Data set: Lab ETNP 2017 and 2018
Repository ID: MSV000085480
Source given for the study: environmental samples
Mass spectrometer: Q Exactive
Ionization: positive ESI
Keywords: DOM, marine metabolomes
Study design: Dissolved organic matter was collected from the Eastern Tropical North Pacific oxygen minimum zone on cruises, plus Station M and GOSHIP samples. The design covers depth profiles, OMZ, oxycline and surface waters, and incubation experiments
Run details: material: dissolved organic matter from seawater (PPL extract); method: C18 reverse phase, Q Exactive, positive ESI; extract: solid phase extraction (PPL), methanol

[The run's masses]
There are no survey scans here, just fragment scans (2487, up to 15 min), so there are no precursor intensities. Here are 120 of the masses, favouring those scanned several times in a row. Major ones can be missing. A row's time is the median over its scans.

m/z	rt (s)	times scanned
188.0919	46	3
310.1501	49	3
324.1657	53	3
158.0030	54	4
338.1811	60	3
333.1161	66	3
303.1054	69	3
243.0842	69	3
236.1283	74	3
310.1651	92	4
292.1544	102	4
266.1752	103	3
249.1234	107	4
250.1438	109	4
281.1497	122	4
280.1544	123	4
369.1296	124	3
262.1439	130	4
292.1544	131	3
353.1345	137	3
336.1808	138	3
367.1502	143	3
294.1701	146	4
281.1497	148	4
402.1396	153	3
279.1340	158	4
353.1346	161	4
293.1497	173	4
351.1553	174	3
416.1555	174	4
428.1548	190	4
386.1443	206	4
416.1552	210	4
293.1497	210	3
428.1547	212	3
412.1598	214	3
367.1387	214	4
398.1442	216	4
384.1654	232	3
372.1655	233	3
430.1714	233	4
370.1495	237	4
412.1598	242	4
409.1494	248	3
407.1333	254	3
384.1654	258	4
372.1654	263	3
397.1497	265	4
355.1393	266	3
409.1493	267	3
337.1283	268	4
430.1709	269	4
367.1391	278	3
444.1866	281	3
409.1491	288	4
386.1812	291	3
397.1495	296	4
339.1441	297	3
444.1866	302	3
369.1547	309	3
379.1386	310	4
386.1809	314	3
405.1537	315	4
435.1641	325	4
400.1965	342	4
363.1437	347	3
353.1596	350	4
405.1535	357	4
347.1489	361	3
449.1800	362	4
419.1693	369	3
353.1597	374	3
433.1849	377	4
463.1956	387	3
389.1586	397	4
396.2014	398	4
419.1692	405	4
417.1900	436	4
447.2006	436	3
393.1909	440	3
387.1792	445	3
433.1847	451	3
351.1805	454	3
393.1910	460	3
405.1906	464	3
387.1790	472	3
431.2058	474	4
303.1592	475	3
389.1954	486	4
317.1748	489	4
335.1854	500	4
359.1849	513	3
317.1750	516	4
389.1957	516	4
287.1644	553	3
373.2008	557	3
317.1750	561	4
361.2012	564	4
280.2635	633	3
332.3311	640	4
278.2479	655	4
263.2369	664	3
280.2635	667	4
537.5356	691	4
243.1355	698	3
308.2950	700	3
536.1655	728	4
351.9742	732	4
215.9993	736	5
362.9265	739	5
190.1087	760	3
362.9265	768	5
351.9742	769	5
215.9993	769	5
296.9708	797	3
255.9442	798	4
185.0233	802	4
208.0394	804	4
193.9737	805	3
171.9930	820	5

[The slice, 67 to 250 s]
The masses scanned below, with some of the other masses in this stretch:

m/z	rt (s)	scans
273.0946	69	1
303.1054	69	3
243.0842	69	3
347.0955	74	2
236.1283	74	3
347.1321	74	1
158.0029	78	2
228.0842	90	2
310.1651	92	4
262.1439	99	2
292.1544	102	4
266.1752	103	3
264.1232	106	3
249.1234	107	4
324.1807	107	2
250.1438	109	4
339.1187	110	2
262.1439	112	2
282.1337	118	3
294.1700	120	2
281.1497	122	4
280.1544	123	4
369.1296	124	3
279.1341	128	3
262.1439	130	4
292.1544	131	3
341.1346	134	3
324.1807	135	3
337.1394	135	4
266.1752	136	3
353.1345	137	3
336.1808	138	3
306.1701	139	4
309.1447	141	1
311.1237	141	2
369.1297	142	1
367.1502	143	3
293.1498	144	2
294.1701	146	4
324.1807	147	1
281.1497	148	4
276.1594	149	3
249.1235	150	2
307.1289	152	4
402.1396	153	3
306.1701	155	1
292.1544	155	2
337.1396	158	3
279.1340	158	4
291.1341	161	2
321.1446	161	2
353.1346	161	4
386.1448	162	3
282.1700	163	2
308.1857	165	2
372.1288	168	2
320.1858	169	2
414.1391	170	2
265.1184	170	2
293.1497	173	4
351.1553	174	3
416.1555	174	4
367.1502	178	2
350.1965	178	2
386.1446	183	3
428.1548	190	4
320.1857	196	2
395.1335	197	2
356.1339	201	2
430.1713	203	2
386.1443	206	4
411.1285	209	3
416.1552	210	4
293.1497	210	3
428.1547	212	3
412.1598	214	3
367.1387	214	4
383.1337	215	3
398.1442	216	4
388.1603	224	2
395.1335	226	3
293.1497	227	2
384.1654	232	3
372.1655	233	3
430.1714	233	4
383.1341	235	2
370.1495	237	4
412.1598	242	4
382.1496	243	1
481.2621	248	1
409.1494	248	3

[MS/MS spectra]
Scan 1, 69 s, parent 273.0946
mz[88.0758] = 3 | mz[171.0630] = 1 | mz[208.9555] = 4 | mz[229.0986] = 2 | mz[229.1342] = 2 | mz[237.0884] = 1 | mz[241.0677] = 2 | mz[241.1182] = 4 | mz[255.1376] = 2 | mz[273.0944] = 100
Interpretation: Neutral losses: CH4O to 241.0677. By mass alone: 88.0758 C4H10NO+.

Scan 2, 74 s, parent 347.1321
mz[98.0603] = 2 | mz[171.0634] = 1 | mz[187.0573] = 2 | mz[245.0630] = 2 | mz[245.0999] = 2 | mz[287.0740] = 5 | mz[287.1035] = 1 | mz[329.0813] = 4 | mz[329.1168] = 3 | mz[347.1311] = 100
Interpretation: Ion formula probably C13H24NaO9+. A better scan would help confirm this.
Fragment ions: 347.1311 precursor | 287.0740 C10H16NaO8+ (C3H8O lost) | 245.0999 C9H18NaO6+ (C4H6O3 lost) | 245.0630 C8H14NaO7+ (C5H10O2 lost) | 187.0573 C6H12NaO5+ (C7H12O4 lost) | 171.0634 C6H12NaO4+ (C7H12O5 lost)

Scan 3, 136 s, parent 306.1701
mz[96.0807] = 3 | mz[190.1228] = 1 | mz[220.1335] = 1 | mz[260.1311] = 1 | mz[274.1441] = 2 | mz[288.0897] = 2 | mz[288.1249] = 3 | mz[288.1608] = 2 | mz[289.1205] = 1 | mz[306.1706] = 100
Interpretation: Ion formula probably C17H24NO4+.

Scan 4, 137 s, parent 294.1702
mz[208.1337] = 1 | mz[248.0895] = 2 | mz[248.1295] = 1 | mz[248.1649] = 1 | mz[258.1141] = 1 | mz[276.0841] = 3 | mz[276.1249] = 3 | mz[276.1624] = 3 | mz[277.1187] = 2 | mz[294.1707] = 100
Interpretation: Ion formula probably C16H24NO4+.

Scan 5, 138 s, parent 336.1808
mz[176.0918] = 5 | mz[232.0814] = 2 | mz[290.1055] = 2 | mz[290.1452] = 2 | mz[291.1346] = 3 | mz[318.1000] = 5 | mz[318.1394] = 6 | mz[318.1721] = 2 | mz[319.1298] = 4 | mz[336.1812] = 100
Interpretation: Ion formula probably C18H26NO5+. A better scan would help confirm this.

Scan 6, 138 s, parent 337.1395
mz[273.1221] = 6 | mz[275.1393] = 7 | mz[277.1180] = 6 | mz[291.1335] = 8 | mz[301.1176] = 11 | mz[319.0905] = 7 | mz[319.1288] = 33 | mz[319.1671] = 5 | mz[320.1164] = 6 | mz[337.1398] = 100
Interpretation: Likely formula C16H20N2O6 ([M+H]+, ion C16H21N2O6+).
Fragment ions: 337.1398 precursor | 319.1288 C16H19N2O5+ (H2O lost) | 291.1335 C15H19N2O4+ (CH2O2 lost) | 277.1180 C14H17N2O4+ (C2H4O2 lost) | 275.1393 C15H19N2O3+ (CH2O3 lost)

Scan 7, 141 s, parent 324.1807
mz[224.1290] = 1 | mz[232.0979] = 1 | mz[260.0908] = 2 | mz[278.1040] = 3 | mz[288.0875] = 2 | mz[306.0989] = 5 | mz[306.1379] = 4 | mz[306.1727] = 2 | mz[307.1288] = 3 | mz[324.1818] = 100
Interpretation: Ion formula probably C17H26NO5+. A better scan would help confirm this.

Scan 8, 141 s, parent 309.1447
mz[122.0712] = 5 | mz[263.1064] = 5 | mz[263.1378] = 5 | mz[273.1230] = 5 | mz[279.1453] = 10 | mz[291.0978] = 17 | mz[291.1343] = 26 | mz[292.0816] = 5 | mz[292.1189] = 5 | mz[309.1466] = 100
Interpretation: The ion is C15H21N2O5+.

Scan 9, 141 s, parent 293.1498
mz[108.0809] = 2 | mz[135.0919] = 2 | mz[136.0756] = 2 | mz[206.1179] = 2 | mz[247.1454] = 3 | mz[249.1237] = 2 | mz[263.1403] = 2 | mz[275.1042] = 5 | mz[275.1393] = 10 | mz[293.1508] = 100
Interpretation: Ion formula probably C15H21N2O4+.
Fragment ions: 293.1508 precursor | 275.1393 C15H19N2O3+ (H2O lost) | 249.1237 C13H17N2O3+ (C2H4O lost) | 206.1179 C12H16NO2+ (C3H5NO2 lost) | 136.0756 C8H10NO+ (C7H11NO3 lost) | 135.0919 C8H11N2+ (C7H10O4 lost) | 108.0809 C7H10N+ (C8H11NO4 lost)

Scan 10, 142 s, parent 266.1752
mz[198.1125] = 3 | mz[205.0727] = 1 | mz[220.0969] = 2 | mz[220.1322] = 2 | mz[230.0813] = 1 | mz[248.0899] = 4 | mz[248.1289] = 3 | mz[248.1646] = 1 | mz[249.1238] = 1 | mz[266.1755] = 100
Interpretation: The ion is C15H24NO3+. A better scan would help confirm this.

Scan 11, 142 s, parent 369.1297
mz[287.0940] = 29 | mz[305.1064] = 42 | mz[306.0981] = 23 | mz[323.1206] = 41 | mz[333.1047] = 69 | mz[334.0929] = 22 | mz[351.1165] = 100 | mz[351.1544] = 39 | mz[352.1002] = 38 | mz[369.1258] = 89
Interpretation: The ion is C16H21N2O8+. A better scan would help confirm this.

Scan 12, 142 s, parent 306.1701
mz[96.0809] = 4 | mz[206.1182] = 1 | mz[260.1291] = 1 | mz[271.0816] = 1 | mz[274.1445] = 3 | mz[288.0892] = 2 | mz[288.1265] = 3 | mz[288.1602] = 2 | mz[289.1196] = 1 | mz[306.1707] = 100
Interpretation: Likely formula C17H23NO4 ([M+H]+, ion C17H24NO4+).
Fragment ions: 306.1707 precursor | 288.1602 C17H22NO3+ (H2O lost) | 274.1445 C16H20NO3+ (CH4O lost) | 260.1291 C15H18NO3+ (C2H6O lost) | 206.1182 C12H16NO2+ (C5H8O2 lost) | 96.0809 C6H10N+

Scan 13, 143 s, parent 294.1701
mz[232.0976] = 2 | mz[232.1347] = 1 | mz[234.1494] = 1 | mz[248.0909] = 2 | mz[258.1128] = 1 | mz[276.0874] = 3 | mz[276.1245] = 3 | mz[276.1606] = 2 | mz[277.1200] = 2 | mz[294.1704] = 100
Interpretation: Ion formula probably C16H24NO4+.
Fragment ions: 294.1704 precursor | 276.1606 C16H22NO3+ (H2O lost) | 234.1494 C14H20NO2+ (C2H4O2 lost) | 232.0976 C13H14NO3+

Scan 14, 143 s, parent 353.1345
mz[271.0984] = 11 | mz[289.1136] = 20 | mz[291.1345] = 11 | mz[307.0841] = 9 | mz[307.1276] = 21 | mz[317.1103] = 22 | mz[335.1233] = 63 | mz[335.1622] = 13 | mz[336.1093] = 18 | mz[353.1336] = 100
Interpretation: Ion formula probably C16H21N2O7+.

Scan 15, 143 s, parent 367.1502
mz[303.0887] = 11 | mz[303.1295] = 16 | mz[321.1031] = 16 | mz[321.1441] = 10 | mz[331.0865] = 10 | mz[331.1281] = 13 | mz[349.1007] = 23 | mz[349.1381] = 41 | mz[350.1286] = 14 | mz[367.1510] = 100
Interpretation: Ion formula probably C17H23N2O7+. A better scan would help confirm this.

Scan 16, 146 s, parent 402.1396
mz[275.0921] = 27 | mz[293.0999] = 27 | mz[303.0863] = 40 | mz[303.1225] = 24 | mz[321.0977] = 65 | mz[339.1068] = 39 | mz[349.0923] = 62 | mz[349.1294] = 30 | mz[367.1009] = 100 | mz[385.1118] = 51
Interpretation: Likely formula C17H20O10 ([M+NH4]+, ion C17H24NO10+).
Fragment ions: 349.0923 C17H17O8+ (2 H2O + NH3 lost) | 339.1068 C16H19O8+ (CH5NO2 lost) | 321.0977 C16H17O7+ | 303.0863 C16H15O6+ | 275.0921 C15H15O5+

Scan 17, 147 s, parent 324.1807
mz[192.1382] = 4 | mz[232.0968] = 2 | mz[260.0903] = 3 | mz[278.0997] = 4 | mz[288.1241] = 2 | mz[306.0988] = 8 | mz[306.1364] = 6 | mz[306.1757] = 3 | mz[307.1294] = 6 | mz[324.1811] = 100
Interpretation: Ion formula probably C17H26NO5+. A better scan would help confirm this.

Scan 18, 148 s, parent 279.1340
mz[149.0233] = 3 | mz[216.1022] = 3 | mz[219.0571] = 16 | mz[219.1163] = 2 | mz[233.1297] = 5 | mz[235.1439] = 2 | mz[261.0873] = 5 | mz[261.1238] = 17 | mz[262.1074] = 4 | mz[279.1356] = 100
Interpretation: The ion is C14H19N2O4+. A better scan would help confirm this.
Fragment ions: 279.1356 precursor | 262.1074 C14H16NO4+ (NH3 lost) | 261.1238 C14H17N2O3+ (H2O lost) | 235.1439 C13H19N2O2+ (CO2 lost) | 233.1297 C13H17N2O2+ (CH2O2 lost) | 216.1022 C13H14NO2+ (CH5NO2 lost) | 149.0233 C8H5O3+ (C6H14N2O lost)

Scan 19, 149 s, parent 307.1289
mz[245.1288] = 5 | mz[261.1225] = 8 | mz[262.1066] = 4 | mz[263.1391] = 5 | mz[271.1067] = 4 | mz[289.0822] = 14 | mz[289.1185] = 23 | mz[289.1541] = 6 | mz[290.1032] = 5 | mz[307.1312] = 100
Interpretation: Neutral losses: NH3 to 290.1032, H2O to 289.1185, CO2 to 263.1391, CH2O2 to 261.1225.

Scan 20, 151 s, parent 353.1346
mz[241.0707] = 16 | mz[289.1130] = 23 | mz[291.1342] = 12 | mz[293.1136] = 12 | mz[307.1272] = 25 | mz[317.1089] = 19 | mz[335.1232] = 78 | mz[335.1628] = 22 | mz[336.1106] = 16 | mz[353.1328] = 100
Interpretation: Ion formula probably C16H21N2O7+.
Fragment ions: 353.1328 precursor | 335.1232 C16H19N2O6+ (H2O lost) | 293.1136 C14H17N2O5+ (C2H4O2 lost) | 291.1342 C15H19N2O4+ (CH2O3 lost) | 241.0707 C11H13O6+ (C5H8N2O lost)

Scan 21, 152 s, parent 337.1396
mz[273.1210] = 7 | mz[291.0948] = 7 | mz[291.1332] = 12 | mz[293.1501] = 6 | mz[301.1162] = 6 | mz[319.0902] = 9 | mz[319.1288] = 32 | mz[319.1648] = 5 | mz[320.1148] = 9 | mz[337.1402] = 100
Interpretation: Ion formula probably C16H21N2O6+.
Fragment ions: 337.1402 precursor | 319.1288 C16H19N2O5+ (H2O lost) | 293.1501 C15H21N2O4+ (CO2 lost) | 273.1210 C12H19NO6+•

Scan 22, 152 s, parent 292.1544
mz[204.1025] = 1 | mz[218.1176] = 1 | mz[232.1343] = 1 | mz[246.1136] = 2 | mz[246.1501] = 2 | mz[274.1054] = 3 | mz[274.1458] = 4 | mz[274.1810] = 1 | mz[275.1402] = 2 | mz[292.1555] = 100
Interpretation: Likely formula C16H21NO4 ([M+H]+, ion C16H22NO4+).
Fragment ions: 292.1555 precursor | 246.1501 C15H20NO2+ (CH2O2 lost) | 246.1136 C14H16NO3+ (C2H6O lost) | 232.1343 C14H18NO2+ (C2H4O2 lost) | 218.1176 C13H16NO2+ (C3H6O2 lost) | 204.1025 C12H14NO2+ (C4H8O2 lost)

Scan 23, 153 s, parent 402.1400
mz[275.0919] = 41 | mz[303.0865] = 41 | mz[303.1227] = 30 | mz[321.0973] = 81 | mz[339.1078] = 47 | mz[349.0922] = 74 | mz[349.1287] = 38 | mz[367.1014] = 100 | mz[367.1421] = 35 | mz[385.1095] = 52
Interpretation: Likely formula C17H20O10 ([M+NH4]+, ion C17H24NO10+).
Fragment ions: 349.0922 C17H17O8+ (2 H2O + NH3 lost) | 339.1078 C16H19O8+ (CH5NO2 lost) | 321.0973 C16H17O7+ | 303.0865 C16H15O6+ | 275.0919 C15H15O5+

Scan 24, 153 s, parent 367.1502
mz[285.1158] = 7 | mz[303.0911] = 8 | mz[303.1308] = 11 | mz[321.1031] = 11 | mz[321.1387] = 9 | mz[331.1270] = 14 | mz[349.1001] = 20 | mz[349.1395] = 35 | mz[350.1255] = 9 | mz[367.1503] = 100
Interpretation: The ion is C17H23N2O7+. A better scan would help confirm this.
Fragment ions: 367.1503 precursor | 349.1395 C17H21N2O6+ (H2O lost) | 303.1308 C13H21NO7+•

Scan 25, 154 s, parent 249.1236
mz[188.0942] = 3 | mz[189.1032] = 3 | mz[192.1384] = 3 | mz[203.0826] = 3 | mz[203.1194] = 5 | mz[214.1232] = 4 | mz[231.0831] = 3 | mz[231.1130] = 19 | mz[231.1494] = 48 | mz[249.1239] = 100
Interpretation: The ion is C13H17N2O3+.

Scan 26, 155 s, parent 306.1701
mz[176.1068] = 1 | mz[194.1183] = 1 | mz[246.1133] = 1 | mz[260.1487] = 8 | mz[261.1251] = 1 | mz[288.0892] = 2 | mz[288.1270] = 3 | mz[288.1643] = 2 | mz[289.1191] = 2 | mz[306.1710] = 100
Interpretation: The ion is C17H24NO4+. A better scan would help confirm this.

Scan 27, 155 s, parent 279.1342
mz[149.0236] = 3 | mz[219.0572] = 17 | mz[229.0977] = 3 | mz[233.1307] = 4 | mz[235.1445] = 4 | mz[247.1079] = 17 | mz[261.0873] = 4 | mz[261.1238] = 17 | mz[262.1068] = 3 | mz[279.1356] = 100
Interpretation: The ion is C14H19N2O4+. A better scan would help confirm this.
Fragment ions: 279.1356 precursor | 262.1068 C14H16NO4+ (NH3 lost) | 261.1238 C14H17N2O3+ (H2O lost) | 247.1079 C13H15N2O3+ (CH4O lost) | 235.1445 C13H19N2O2+ (CO2 lost) | 229.0977 C13H13N2O2+ | 149.0236 C8H5O3+ (C6H14N2O lost)

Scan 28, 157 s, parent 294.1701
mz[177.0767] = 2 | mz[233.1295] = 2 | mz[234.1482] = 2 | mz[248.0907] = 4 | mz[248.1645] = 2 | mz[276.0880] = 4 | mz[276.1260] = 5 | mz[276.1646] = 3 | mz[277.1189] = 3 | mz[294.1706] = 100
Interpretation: Ion formula probably C16H24NO4+.

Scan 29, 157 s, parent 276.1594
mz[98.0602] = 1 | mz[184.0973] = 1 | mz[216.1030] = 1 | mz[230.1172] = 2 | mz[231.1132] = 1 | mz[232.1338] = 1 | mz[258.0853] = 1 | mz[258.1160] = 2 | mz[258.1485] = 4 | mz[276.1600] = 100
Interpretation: Likely formula C16H21NO3 ([M+H]+, ion C16H22NO3+).
Fragment ions: 276.1600 precursor | 258.1485 C16H20NO2+ (H2O lost) | 232.1338 C14H18NO2+ (C2H4O lost) | 230.1172 C14H16NO2+ (C2H6O lost) | 216.1030 C13H14NO2+ (C3H8O lost) | 184.0973 C9H14NO3+ (C7H8 lost) | 98.0602 C5H8NO+ (C11H14O2 lost)

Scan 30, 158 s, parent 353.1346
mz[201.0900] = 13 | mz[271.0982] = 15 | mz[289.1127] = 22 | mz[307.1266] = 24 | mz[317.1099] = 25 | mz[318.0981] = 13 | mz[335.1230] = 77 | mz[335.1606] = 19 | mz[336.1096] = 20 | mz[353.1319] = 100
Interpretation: Neutral losses: H2O + NH3 to 318.0981.

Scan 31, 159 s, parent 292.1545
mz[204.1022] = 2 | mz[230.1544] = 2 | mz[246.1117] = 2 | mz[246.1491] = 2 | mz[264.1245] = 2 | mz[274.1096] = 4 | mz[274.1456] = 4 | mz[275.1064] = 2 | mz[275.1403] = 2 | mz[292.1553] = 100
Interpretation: Likely formula C16H21NO4 ([M+H]+, ion C16H22NO4+).

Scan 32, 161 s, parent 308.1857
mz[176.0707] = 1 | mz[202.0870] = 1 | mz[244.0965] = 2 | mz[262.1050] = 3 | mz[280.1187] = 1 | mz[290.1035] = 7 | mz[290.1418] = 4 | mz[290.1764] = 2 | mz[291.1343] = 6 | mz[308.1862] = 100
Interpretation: Ion formula probably C17H26NO4+. A better scan would help confirm this.

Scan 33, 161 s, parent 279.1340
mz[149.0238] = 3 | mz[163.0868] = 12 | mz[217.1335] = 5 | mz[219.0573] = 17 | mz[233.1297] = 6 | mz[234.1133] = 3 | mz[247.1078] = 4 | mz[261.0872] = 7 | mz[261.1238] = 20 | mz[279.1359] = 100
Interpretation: Neutral losses: H2O to 261.1238, CH4O to 247.1078, CH3NO to 234.1133, CH2O2 to 233.1297.

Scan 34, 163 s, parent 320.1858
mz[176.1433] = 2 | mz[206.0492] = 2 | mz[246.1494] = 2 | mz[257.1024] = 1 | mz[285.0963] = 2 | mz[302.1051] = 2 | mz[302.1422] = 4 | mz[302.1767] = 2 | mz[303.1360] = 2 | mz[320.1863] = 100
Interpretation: The ion is C18H26NO4+. A better scan would help confirm this.

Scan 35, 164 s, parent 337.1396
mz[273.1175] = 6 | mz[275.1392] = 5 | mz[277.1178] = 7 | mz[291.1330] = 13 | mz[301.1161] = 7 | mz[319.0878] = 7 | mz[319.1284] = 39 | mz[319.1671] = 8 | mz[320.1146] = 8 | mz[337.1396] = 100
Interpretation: Ion formula probably C16H21N2O6+.
Fragment ions: 337.1396 precursor | 319.1284 C16H19N2O5+ (H2O lost) | 277.1178 C14H17N2O4+ (C2H4O2 lost) | 275.1392 C15H19N2O3+ (CH2O3 lost)

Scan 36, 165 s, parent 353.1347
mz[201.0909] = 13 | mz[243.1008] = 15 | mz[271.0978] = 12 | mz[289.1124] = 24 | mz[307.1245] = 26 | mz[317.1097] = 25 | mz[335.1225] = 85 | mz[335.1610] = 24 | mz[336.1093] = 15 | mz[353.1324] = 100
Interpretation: Neutral losses: NH3 to 336.1093.

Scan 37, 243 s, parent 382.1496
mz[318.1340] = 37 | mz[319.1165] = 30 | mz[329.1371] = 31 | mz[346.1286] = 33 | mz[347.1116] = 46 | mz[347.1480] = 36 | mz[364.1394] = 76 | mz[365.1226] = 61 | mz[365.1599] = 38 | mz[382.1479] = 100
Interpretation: The ion is C18H24NO8+.
Fragment ions: 382.1479 precursor | 365.1226 C18H21O8+ (NH3 lost) | 364.1394 C18H22NO7+ (H2O lost) | 346.1286 C18H20NO6+ (2 H2O lost) | 318.1340 C17H20NO5+ (CH2O2 + H2O lost)

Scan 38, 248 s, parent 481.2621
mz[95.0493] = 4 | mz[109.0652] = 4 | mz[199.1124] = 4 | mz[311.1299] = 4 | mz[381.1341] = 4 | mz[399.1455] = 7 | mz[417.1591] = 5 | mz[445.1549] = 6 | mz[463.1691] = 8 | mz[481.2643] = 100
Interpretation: Ion formula probably C20H42NaO11+. Another ion of the same compound would help confirm this.

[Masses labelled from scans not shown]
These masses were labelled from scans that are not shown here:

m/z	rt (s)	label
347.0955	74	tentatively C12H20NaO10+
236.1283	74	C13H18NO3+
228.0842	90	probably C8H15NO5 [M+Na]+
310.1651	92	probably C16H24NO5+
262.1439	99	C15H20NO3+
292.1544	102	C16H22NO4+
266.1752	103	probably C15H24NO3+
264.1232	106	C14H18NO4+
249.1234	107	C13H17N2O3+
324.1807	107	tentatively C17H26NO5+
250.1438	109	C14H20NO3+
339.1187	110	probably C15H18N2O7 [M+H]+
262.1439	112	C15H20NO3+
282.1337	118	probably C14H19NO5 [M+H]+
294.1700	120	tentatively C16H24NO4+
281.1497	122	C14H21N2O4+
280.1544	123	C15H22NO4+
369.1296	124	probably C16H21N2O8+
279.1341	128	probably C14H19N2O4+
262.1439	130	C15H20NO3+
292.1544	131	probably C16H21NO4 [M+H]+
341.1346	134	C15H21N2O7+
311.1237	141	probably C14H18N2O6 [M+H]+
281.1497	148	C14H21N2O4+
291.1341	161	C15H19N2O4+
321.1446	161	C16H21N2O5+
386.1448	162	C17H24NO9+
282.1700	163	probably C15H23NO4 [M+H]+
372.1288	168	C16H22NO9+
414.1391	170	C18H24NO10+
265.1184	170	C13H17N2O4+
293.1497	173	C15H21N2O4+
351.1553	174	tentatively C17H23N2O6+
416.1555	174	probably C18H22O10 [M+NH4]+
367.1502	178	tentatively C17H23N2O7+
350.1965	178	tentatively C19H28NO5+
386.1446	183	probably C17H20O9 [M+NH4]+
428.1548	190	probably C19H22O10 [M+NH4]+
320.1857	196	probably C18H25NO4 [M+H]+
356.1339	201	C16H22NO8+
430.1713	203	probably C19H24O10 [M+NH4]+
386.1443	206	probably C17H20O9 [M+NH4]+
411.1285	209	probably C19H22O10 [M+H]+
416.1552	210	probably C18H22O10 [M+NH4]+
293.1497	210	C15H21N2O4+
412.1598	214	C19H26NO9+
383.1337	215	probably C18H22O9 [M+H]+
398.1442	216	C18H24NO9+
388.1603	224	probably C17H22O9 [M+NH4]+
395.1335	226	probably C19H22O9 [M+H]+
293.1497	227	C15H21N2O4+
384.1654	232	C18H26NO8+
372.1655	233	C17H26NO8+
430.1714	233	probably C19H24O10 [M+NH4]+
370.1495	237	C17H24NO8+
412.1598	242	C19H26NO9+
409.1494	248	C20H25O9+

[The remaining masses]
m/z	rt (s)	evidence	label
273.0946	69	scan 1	unlabelled
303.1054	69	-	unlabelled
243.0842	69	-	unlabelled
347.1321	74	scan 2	tentatively C13H24NaO9+
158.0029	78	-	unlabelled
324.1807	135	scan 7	tentatively C17H26NO5+
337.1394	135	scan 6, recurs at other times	probably C16H20N2O6 [M+H]+ (perhaps background, or a peak's tail)
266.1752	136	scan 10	probably C15H24NO3+
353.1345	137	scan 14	tentatively C16H21N2O7+
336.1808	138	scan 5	tentatively C18H26NO5+
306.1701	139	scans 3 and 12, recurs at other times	probably C17H23NO4 [M+H]+ (perhaps background, or a peak's tail)
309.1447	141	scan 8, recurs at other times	probably C15H21N2O5+ (perhaps background, or a peak's tail)
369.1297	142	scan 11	probably C16H21N2O8+
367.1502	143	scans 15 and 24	tentatively C17H23N2O7+
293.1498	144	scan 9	tentatively C15H21N2O4+
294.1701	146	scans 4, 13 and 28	tentatively C16H24NO4+
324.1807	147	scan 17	tentatively C17H26NO5+
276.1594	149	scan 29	probably C16H21NO3 [M+H]+
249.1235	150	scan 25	probably C13H17N2O3+
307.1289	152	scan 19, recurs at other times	unlabelled (perhaps background, or a peak's tail)
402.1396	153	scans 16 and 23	probably C17H20O10 [M+NH4]+
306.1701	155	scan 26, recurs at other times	probably C17H24NO4+ (perhaps background, or a peak's tail)
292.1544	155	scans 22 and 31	probably C16H21NO4 [M+H]+
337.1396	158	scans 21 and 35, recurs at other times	tentatively C16H21N2O6+ (perhaps background, or a peak's tail)
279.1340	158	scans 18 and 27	probably C14H19N2O4+
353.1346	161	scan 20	tentatively C16H21N2O7+
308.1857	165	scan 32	tentatively C17H26NO4+
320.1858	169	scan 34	probably C18H26NO4+
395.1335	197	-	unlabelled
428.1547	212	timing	probably [M+NH4]+ of the molecule that gives 411.1285 (C19H22O10)
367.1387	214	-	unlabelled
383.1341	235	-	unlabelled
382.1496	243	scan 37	C18H24NO8+
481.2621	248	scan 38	tentatively C20H42NaO11+

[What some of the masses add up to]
- At 209 s, 2 masses probably come from one molecule, C19H22O10: 411.1285 [M+H]+ and 428.1547 [M+NH4]+.